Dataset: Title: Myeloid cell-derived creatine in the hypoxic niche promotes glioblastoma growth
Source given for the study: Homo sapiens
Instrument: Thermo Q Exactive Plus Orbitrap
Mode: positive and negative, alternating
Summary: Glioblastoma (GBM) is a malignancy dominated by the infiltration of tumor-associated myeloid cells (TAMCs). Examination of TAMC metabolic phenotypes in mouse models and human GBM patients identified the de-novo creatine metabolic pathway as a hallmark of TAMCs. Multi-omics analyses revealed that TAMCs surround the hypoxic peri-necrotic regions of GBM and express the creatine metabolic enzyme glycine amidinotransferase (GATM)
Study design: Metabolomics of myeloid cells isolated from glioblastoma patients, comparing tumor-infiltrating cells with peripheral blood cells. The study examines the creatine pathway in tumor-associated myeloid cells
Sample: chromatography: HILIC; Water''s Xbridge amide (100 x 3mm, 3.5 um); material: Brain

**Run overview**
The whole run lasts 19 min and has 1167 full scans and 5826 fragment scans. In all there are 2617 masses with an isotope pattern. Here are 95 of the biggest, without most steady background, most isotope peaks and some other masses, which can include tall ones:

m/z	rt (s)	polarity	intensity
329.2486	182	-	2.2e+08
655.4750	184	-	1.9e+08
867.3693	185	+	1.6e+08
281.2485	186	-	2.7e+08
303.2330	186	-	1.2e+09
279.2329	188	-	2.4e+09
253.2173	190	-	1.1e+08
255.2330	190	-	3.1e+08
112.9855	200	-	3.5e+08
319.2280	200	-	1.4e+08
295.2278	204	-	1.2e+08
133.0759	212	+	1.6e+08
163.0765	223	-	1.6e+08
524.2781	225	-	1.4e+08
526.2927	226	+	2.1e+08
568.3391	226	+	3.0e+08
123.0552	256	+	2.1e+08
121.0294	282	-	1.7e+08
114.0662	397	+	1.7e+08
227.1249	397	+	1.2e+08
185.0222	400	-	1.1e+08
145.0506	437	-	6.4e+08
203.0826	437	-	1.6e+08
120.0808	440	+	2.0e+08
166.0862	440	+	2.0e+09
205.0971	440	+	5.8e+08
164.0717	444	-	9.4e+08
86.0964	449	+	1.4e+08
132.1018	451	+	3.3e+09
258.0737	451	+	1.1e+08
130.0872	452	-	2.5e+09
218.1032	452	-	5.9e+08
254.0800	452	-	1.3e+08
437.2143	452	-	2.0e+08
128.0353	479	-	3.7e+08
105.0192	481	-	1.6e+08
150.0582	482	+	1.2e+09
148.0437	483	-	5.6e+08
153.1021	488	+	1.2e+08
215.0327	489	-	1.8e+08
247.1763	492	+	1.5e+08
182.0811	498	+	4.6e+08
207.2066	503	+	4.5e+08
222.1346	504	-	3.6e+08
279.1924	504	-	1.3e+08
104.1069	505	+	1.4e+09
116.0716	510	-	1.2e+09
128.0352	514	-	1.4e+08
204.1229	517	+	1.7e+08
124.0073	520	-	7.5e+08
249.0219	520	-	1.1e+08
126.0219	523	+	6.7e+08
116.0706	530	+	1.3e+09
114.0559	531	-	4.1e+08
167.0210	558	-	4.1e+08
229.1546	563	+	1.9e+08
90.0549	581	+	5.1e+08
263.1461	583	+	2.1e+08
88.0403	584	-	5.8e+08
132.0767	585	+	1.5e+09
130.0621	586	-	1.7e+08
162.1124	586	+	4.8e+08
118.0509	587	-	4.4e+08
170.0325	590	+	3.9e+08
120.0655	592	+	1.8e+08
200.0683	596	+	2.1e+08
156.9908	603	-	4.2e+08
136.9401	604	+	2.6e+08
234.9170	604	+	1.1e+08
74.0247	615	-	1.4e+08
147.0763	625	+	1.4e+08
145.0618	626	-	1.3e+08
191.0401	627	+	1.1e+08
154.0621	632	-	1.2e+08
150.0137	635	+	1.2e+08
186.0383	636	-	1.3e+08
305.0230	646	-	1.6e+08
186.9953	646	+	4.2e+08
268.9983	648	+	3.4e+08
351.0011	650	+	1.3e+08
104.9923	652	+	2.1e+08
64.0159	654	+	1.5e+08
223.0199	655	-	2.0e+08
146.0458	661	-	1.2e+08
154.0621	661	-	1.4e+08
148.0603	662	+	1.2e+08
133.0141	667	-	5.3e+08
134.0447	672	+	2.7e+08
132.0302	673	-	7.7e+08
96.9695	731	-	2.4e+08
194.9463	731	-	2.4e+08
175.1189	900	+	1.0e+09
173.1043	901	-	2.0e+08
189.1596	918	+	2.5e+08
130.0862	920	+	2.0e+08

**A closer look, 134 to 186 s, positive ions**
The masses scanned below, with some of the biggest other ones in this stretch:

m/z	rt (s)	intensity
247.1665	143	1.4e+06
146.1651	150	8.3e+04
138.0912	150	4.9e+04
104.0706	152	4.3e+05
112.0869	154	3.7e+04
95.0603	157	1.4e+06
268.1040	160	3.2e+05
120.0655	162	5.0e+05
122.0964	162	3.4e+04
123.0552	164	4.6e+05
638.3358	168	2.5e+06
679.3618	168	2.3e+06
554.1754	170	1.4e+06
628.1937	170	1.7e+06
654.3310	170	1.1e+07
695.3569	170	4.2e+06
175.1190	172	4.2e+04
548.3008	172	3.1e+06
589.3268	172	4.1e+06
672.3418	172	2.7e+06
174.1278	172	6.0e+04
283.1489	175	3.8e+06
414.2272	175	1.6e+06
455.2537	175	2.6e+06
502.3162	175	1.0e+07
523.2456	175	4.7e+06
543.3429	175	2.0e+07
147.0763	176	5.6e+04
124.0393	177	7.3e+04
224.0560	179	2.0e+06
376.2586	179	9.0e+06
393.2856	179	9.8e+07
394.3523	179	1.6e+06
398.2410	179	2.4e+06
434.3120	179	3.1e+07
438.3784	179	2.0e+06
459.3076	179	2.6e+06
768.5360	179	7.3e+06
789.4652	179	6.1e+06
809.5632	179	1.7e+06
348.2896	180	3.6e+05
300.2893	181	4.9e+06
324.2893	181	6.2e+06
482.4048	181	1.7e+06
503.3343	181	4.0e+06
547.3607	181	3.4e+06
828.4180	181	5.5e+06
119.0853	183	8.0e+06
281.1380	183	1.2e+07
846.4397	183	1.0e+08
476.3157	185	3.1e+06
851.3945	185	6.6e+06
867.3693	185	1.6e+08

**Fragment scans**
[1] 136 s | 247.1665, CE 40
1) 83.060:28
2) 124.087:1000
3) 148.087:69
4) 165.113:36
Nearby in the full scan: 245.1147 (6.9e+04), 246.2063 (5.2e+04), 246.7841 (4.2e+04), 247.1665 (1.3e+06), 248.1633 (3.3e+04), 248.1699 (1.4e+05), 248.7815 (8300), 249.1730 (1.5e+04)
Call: Best ion formula, uncertain: C12H19N6+.
Assigned peaks: m/z 124.087 C6H10N3+; m/z 148.087 C8H10N3+ loss of C4H9N3

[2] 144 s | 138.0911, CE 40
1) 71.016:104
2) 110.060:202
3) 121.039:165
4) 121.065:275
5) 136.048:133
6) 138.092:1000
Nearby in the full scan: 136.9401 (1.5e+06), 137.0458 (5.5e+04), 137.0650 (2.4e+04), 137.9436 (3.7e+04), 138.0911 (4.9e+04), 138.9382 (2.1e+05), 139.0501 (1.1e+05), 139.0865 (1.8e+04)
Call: Likely formula C8H11NO ([M+H]+, ion C8H12NO+).
Assigned peaks: m/z 110.060 C6H8NO+ loss of C2H4; m/z 121.065 C8H9O+ loss of NH3; m/z 138.092 C8H12NO+ precursor

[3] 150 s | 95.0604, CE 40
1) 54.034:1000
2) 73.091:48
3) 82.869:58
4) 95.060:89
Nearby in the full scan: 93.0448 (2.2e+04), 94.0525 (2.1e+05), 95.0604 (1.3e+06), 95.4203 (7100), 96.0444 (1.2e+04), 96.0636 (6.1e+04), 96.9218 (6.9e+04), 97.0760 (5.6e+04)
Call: Ion formula C5H7N2+; adduct and structure open.
Assigned peaks: m/z 54.034 C3H4N+ loss of C2H3N; m/z 95.060 C5H7N2+ precursor

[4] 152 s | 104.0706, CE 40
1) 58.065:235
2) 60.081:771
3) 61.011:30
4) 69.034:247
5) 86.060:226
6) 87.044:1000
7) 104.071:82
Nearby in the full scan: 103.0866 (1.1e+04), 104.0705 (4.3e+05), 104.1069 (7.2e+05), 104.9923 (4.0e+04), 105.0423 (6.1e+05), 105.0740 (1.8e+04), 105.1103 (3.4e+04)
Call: Likely formula C4H9NO2 ([M+H]+, ion C4H10NO2+). The spectrum may be mixed.
Ranked candidates for C4H9NO2 [M+H]+: gamma-Aminobutyric acid, NCCCC(=O)O, p=0.29; 3-Aminobutanoic acid, CC(N)CC(=O)O, p=0.04; none of these, p=0.67
Assigned peaks: m/z 58.065 C3H8N+ loss of CH2O2; m/z 60.081 C3H10N+ loss of CO2; m/z 69.034 C4H5O+ loss of H2O + NH3; m/z 86.060 C4H8NO+ loss of H2O; m/z 87.044 C4H7O2+ loss of NH3; m/z 104.071 C4H10NO2+ precursor

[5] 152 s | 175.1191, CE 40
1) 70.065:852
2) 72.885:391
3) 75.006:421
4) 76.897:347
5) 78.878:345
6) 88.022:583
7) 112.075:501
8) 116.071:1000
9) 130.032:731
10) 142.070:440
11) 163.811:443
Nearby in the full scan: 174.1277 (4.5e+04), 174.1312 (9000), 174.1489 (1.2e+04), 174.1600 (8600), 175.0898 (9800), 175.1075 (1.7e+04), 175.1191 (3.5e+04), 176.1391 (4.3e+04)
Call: [M+H]+ of C6H14N4O2; best candidate, uncertain: Arginine, NC(N)=NCCCC(N)C(=O)O. The spectrum may be mixed.

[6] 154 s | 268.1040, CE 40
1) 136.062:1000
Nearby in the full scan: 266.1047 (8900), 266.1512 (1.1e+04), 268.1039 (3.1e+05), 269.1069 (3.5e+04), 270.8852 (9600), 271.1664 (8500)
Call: Ion formula C10H14N5O4+; adduct and structure open.
Ranked candidates for C10H13N5O4 [M+H]+: 2-(6-aminopurin-9-yl)oxane-3,4,5-triol, Nc1ncnc2c1ncn2C1OCC(O)C(O)C1O, p=0.11; Adenosine, Nc1ncnc2c1ncn2C1OC(CO)C(O)C1O, p=0.06; 2-(hydroxymethyl)-5-(2-imino-1H-purin-9-yl)oxolane-3,4-diol, N=c1nc2c(c[nH]1)ncn2C1OC(CO)C(O)C1O, p=0.05; none of these, p=0.78
Assigned peaks: m/z 136.062 C5H6N5+

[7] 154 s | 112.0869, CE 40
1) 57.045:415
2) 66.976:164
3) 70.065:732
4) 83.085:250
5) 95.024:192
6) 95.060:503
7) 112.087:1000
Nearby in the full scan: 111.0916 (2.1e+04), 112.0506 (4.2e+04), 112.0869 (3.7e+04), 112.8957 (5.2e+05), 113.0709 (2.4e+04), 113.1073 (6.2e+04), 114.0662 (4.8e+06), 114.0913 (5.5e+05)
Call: Likely formula C5H9N3 ([M+H]+, ion C5H10N3+). The spectrum may be mixed.
Ranked candidates for C5H9N3 [M+H]+: 2,5-dihydropyrrole-1-carboximidamide, N=C(N)N1CC=CC1, p=0.10; Histamine, NCCc1c[nH]cn1, p=0.06; 6-methyl-4,5-dihydropyrimidin-2-amine, CC1=NC(N)=NCC1, p=0.04; none of these, p=0.80
Assigned peaks: m/z 57.045 C2H5N2+ loss of C3H5N; m/z 70.065 C4H8N+ loss of CH2N2; m/z 95.060 C5H7N2+ loss of NH3; m/z 112.087 C5H10N3+ precursor

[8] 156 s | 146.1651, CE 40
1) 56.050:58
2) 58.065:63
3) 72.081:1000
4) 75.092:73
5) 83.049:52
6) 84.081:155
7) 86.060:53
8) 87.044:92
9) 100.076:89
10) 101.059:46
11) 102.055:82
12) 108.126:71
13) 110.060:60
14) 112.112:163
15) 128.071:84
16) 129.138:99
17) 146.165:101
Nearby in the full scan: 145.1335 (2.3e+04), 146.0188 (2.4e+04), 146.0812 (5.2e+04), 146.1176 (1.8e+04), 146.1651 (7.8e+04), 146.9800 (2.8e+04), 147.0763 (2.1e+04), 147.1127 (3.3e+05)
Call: [M+H]+ of C7H19N3; probably spermidine, NCCCCNCCCN or a near isomer. The spectrum may be mixed.
Ranked candidates for C7H19N3 [M+H]+: spermidine, NCCCCNCCCN, p=0.43; none of these, p=0.57
Assigned peaks: m/z 56.050 C3H6N+; m/z 58.065 C3H8N+ loss of C4H12N2; m/z 72.081 C4H10N+ loss of C3H10N2; m/z 75.092 C3H11N2+ loss of C4H9N; m/z 129.138 C7H17N2+ loss of NH3; m/z 146.165 C7H20N3+ precursor

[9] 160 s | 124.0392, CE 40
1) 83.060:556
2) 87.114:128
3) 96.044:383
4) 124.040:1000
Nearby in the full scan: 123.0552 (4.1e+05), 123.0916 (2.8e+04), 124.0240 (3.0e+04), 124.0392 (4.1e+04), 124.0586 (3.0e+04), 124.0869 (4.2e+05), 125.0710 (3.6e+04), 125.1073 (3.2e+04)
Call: Best ion formula, uncertain: C6H6NO2+. The spectrum may be mixed.

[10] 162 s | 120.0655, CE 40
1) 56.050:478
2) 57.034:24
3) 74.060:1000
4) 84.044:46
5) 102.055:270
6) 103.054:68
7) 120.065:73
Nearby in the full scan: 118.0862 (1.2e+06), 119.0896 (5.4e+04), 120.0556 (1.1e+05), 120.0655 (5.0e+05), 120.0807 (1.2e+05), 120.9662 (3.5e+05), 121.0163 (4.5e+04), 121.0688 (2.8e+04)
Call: Likely formula C4H9NO3 ([M+H]+, ion C4H10NO3+). Likely class: Carboxylic acids and derivatives.
Ranked candidates for C4H9NO3 [M+H]+: threonine, CC(O)C(N)C(=O)O, p=0.16; none of these, p=0.84
Assigned peaks: m/z 56.050 C3H6N+ loss of CH2O2 + H2O; m/z 74.060 C3H8NO+ loss of CH2O2; m/z 84.044 C4H6NO+ loss of 2 H2O; m/z 102.055 C4H8NO2+ loss of H2O; m/z 120.065 C4H10NO3+ precursor

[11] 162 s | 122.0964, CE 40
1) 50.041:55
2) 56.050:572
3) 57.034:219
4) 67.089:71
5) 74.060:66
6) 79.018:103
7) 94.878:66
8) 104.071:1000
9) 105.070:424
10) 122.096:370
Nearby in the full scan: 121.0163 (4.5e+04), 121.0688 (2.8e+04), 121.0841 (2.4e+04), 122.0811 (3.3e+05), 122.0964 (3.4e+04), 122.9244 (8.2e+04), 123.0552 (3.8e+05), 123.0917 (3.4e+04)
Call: Ion formula C8H12N+; adduct and structure open. The spectrum may be mixed.

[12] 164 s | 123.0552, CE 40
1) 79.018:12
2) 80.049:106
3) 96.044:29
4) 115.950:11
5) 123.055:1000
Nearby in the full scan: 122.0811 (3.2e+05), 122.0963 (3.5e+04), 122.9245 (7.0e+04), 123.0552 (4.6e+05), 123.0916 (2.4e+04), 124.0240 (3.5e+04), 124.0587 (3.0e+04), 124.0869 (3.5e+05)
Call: Likely formula C6H6N2O ([M+H]+, ion C6H7N2O+).
Ranked candidates for C6H6N2O [M+H]+: Nicotinamide, NC(=O)c1cccnc1, p=0.48; Isonicotinamide, NC(=O)c1ccncc1, p=0.35; none of these, p=0.17
Assigned peaks: m/z 79.018 C5H3O+ loss of CH4N2; m/z 80.049 C5H6N+ loss of HNCO; m/z 96.044 C5H6NO+ loss of HCN; m/z 123.055 C6H7N2O+ precursor

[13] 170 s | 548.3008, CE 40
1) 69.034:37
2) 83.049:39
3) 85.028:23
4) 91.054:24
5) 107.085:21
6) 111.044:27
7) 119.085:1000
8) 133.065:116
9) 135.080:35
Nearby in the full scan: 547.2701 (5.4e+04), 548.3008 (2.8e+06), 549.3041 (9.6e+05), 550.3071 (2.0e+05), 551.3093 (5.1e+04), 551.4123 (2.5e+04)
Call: Formula candidates: C33H42NO6+, score 0.89. Assuming C33H42NO6+: fragment formulas: 133.065 C9H9O+, 119.085 C9H11+. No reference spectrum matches.

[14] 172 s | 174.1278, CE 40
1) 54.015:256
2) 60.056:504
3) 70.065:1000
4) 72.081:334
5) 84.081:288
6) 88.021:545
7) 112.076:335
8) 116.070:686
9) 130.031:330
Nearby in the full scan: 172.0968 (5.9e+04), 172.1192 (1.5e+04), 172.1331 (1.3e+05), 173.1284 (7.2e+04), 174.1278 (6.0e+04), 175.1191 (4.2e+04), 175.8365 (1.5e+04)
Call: Best ion formula, uncertain: C12H16N+. Much of the strong signal is not assigned to this ion.

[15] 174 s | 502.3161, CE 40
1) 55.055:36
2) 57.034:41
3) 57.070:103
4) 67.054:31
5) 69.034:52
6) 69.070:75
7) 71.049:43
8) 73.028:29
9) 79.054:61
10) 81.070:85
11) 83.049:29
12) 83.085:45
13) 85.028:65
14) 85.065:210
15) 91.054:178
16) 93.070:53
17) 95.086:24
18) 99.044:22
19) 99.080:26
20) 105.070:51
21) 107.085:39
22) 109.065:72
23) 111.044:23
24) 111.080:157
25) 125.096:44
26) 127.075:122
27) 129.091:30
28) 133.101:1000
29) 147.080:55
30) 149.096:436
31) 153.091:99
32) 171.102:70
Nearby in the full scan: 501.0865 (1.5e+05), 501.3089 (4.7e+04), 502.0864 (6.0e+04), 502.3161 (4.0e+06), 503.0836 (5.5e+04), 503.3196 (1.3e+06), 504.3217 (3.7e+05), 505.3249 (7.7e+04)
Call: Likely CCCc1ccc(C2OC(C(O)CO)C3OC(c4ccc(CCC)cc4)OC(CCC)C3O2)cc1 (C29H40O6, [M+NH4]+).
Ranked candidates for C29H40O6 [M+NH4]+: CCCc1ccc(C2OC(C(O)CO)C3OC(c4ccc(CCC)cc4)OC(CCC)C3O2)cc1, p=0.80; none of these, p=0.20
Assigned peaks: m/z 57.034 C3H5O+; m/z 57.070 C4H9+; m/z 69.034 C4H5O+; m/z 69.070 C5H9+; m/z 71.049 C4H7O+; m/z 79.054 C6H7+; m/z 81.070 C6H9+; m/z 83.085 C6H11+; m/z 85.028 C4H5O2+; m/z 85.065 C5H9O+; m/z 91.054 C7H7+ benzyl/tropylium; m/z 93.070 C7H9+; m/z 105.070 C8H9+; m/z 109.065 C7H9O+; m/z 111.080 C7H11O+; m/z 125.096 C8H13O+; m/z 127.075 C7H11O2+; m/z 133.101 C10H13+; m/z 147.080 C10H11O+; m/z 149.096 C10H13O+; m/z 153.091 C9H13O2+; m/z 171.102 C9H15O3+

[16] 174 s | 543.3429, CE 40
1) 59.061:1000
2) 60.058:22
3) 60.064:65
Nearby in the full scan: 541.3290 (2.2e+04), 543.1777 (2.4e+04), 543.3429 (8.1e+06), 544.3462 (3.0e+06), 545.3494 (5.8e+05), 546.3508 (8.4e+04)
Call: Best ion formula, uncertain: C31H47N2O6+. Another ion of the same compound would help confirm this.
Assigned peaks: m/z 59.061 C2H7N2+

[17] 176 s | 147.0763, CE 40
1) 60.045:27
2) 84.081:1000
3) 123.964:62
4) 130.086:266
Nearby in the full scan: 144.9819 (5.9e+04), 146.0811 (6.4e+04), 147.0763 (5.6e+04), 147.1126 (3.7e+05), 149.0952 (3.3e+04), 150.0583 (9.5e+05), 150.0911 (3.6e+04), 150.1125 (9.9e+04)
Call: Ion formula C5H11N2O3+; adduct and structure open. The spectrum may be mixed.

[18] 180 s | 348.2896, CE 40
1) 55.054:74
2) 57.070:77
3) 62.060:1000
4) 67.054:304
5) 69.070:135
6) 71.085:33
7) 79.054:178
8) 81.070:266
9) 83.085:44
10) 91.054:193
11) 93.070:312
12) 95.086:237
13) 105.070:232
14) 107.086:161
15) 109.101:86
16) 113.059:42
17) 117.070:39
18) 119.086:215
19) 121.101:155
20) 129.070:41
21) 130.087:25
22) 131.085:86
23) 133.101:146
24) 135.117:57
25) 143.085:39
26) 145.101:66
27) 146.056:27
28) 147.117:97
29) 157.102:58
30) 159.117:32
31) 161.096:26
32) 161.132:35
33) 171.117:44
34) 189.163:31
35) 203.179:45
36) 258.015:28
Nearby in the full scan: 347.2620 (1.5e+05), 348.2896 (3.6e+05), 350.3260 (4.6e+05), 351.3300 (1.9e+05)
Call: Ion formula C22H38NO2+; adduct and structure open.
Assigned peaks: m/z 55.054 C4H7+; m/z 57.070 C4H9+; m/z 62.060 C2H8NO+; m/z 67.054 C5H7+; m/z 69.070 C5H9+; m/z 79.054 C6H7+; m/z 81.070 C6H9+; m/z 83.085 C6H11+; m/z 91.054 C7H7+; m/z 93.070 C7H9+; m/z 95.086 C7H11+; m/z 105.070 C8H9+; m/z 107.086 C8H11+; m/z 109.101 C8H13+; m/z 113.059 C6H9O2+; m/z 119.086 C9H11+; m/z 121.101 C9H13+; m/z 129.070 C10H9+; m/z 131.085 C10H11+; m/z 133.101 C10H13+; m/z 135.117 C10H15+; m/z 145.101 C11H13+; m/z 147.117 C11H15+; m/z 157.102 C12H13+; m/z 171.117 C13H15+; m/z 203.179 C15H23+

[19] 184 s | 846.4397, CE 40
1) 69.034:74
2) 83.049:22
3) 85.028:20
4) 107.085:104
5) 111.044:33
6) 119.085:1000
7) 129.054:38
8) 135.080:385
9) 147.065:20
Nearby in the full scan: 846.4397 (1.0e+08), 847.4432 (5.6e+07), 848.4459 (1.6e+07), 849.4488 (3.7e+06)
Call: Small ions: 135.080 C9H11O+, 119.085 C9H11+, 107.085 C8H11+, 69.034 C4H5O+. No confident formula. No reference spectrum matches.

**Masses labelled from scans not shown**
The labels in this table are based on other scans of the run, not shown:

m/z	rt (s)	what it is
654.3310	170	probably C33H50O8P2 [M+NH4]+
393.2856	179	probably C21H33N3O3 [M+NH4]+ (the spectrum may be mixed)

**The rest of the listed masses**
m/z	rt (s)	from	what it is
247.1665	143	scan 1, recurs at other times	tentatively C12H19N6+ (perhaps background, or a peak's tail)
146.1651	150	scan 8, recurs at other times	likely spermidine or an isomer, C7H19N3 [M+H]+ (the spectrum may be mixed) (perhaps background, or a peak's tail)
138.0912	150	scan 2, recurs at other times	probably C8H11NO [M+H]+ (perhaps background, or a peak's tail)
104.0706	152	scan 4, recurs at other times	probably C4H9NO2 [M+H]+ (the spectrum may be mixed) (perhaps background, or a peak's tail)
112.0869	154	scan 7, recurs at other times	probably C5H9N3 [M+H]+ (the spectrum may be mixed) (perhaps background, or a peak's tail)
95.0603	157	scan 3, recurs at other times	C5H7N2+ (perhaps background, or a peak's tail)
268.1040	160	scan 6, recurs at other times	C10H14N5O4+ (perhaps background, or a peak's tail)
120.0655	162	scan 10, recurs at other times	probably C4H9NO3 [M+H]+ (perhaps background, or a peak's tail)
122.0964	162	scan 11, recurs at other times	probably C8H12N+ (the spectrum may be mixed) (perhaps background, or a peak's tail)
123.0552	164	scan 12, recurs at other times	probably C6H6N2O [M+H]+ (perhaps background, or a peak's tail)
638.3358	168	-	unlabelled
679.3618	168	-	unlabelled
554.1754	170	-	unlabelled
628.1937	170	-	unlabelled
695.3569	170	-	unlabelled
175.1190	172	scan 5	tentatively Arginine, C6H14N4O2 [M+H]+ (the spectrum may be mixed)
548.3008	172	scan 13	unlabelled
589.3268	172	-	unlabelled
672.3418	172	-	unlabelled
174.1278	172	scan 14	tentatively C12H16N+ (the spectrum may be mixed)
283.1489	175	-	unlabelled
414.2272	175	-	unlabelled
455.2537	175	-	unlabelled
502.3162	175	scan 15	likely CCCc1ccc(C2OC(C(O)CO)C3OC(c4ccc(CCC)cc4)OC(CCC)C3O2)cc1, C29H40O6 [M+NH4]+
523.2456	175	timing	probably [M+K]+ of the molecule that gives 502.3162 (C29H40O6)
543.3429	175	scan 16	tentatively C31H47N2O6+
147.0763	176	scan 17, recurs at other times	probably C5H11N2O3+ (the spectrum may be mixed) (perhaps background, or a peak's tail)
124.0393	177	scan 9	tentatively C6H6NO2+ (the spectrum may be mixed)
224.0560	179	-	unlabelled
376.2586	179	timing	probably [M+H]+ of the molecule that gives 393.2856 (C21H33N3O3)
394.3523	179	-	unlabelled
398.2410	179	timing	probably [M+Na]+ of the molecule that gives 393.2856 (C21H33N3O3)
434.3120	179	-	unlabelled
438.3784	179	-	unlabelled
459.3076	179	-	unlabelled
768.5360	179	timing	probably [2M+NH4]+ of the molecule that gives 393.2856 (C21H33N3O3)
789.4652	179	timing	probably [2M+K]+ of the molecule that gives 393.2856 (C21H33N3O3)
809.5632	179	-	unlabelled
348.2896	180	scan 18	C22H38NO2+
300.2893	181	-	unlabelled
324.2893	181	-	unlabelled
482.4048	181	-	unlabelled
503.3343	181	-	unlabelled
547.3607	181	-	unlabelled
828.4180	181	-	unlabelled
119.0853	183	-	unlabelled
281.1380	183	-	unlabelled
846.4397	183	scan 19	unlabelled
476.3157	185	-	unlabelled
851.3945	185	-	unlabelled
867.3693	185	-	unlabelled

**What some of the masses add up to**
- At 175 s, 2 masses probably come from one molecule, likely CCCc1ccc(C2OC(C(O)CO)C3OC(c4ccc(CCC)cc4)OC(CCC)C3O2)cc1 (C29H40O6): 502.3162 [M+NH4]+ and 523.2456 [M+K]+.
- At 179 s, 5 masses probably come from one molecule, C21H33N3O3: 393.2856 [M+NH4]+, 376.2586 [M+H]+, 398.2410 [M+Na]+, 768.5360 [2M+NH4]+ and 789.4652 [2M+K]+.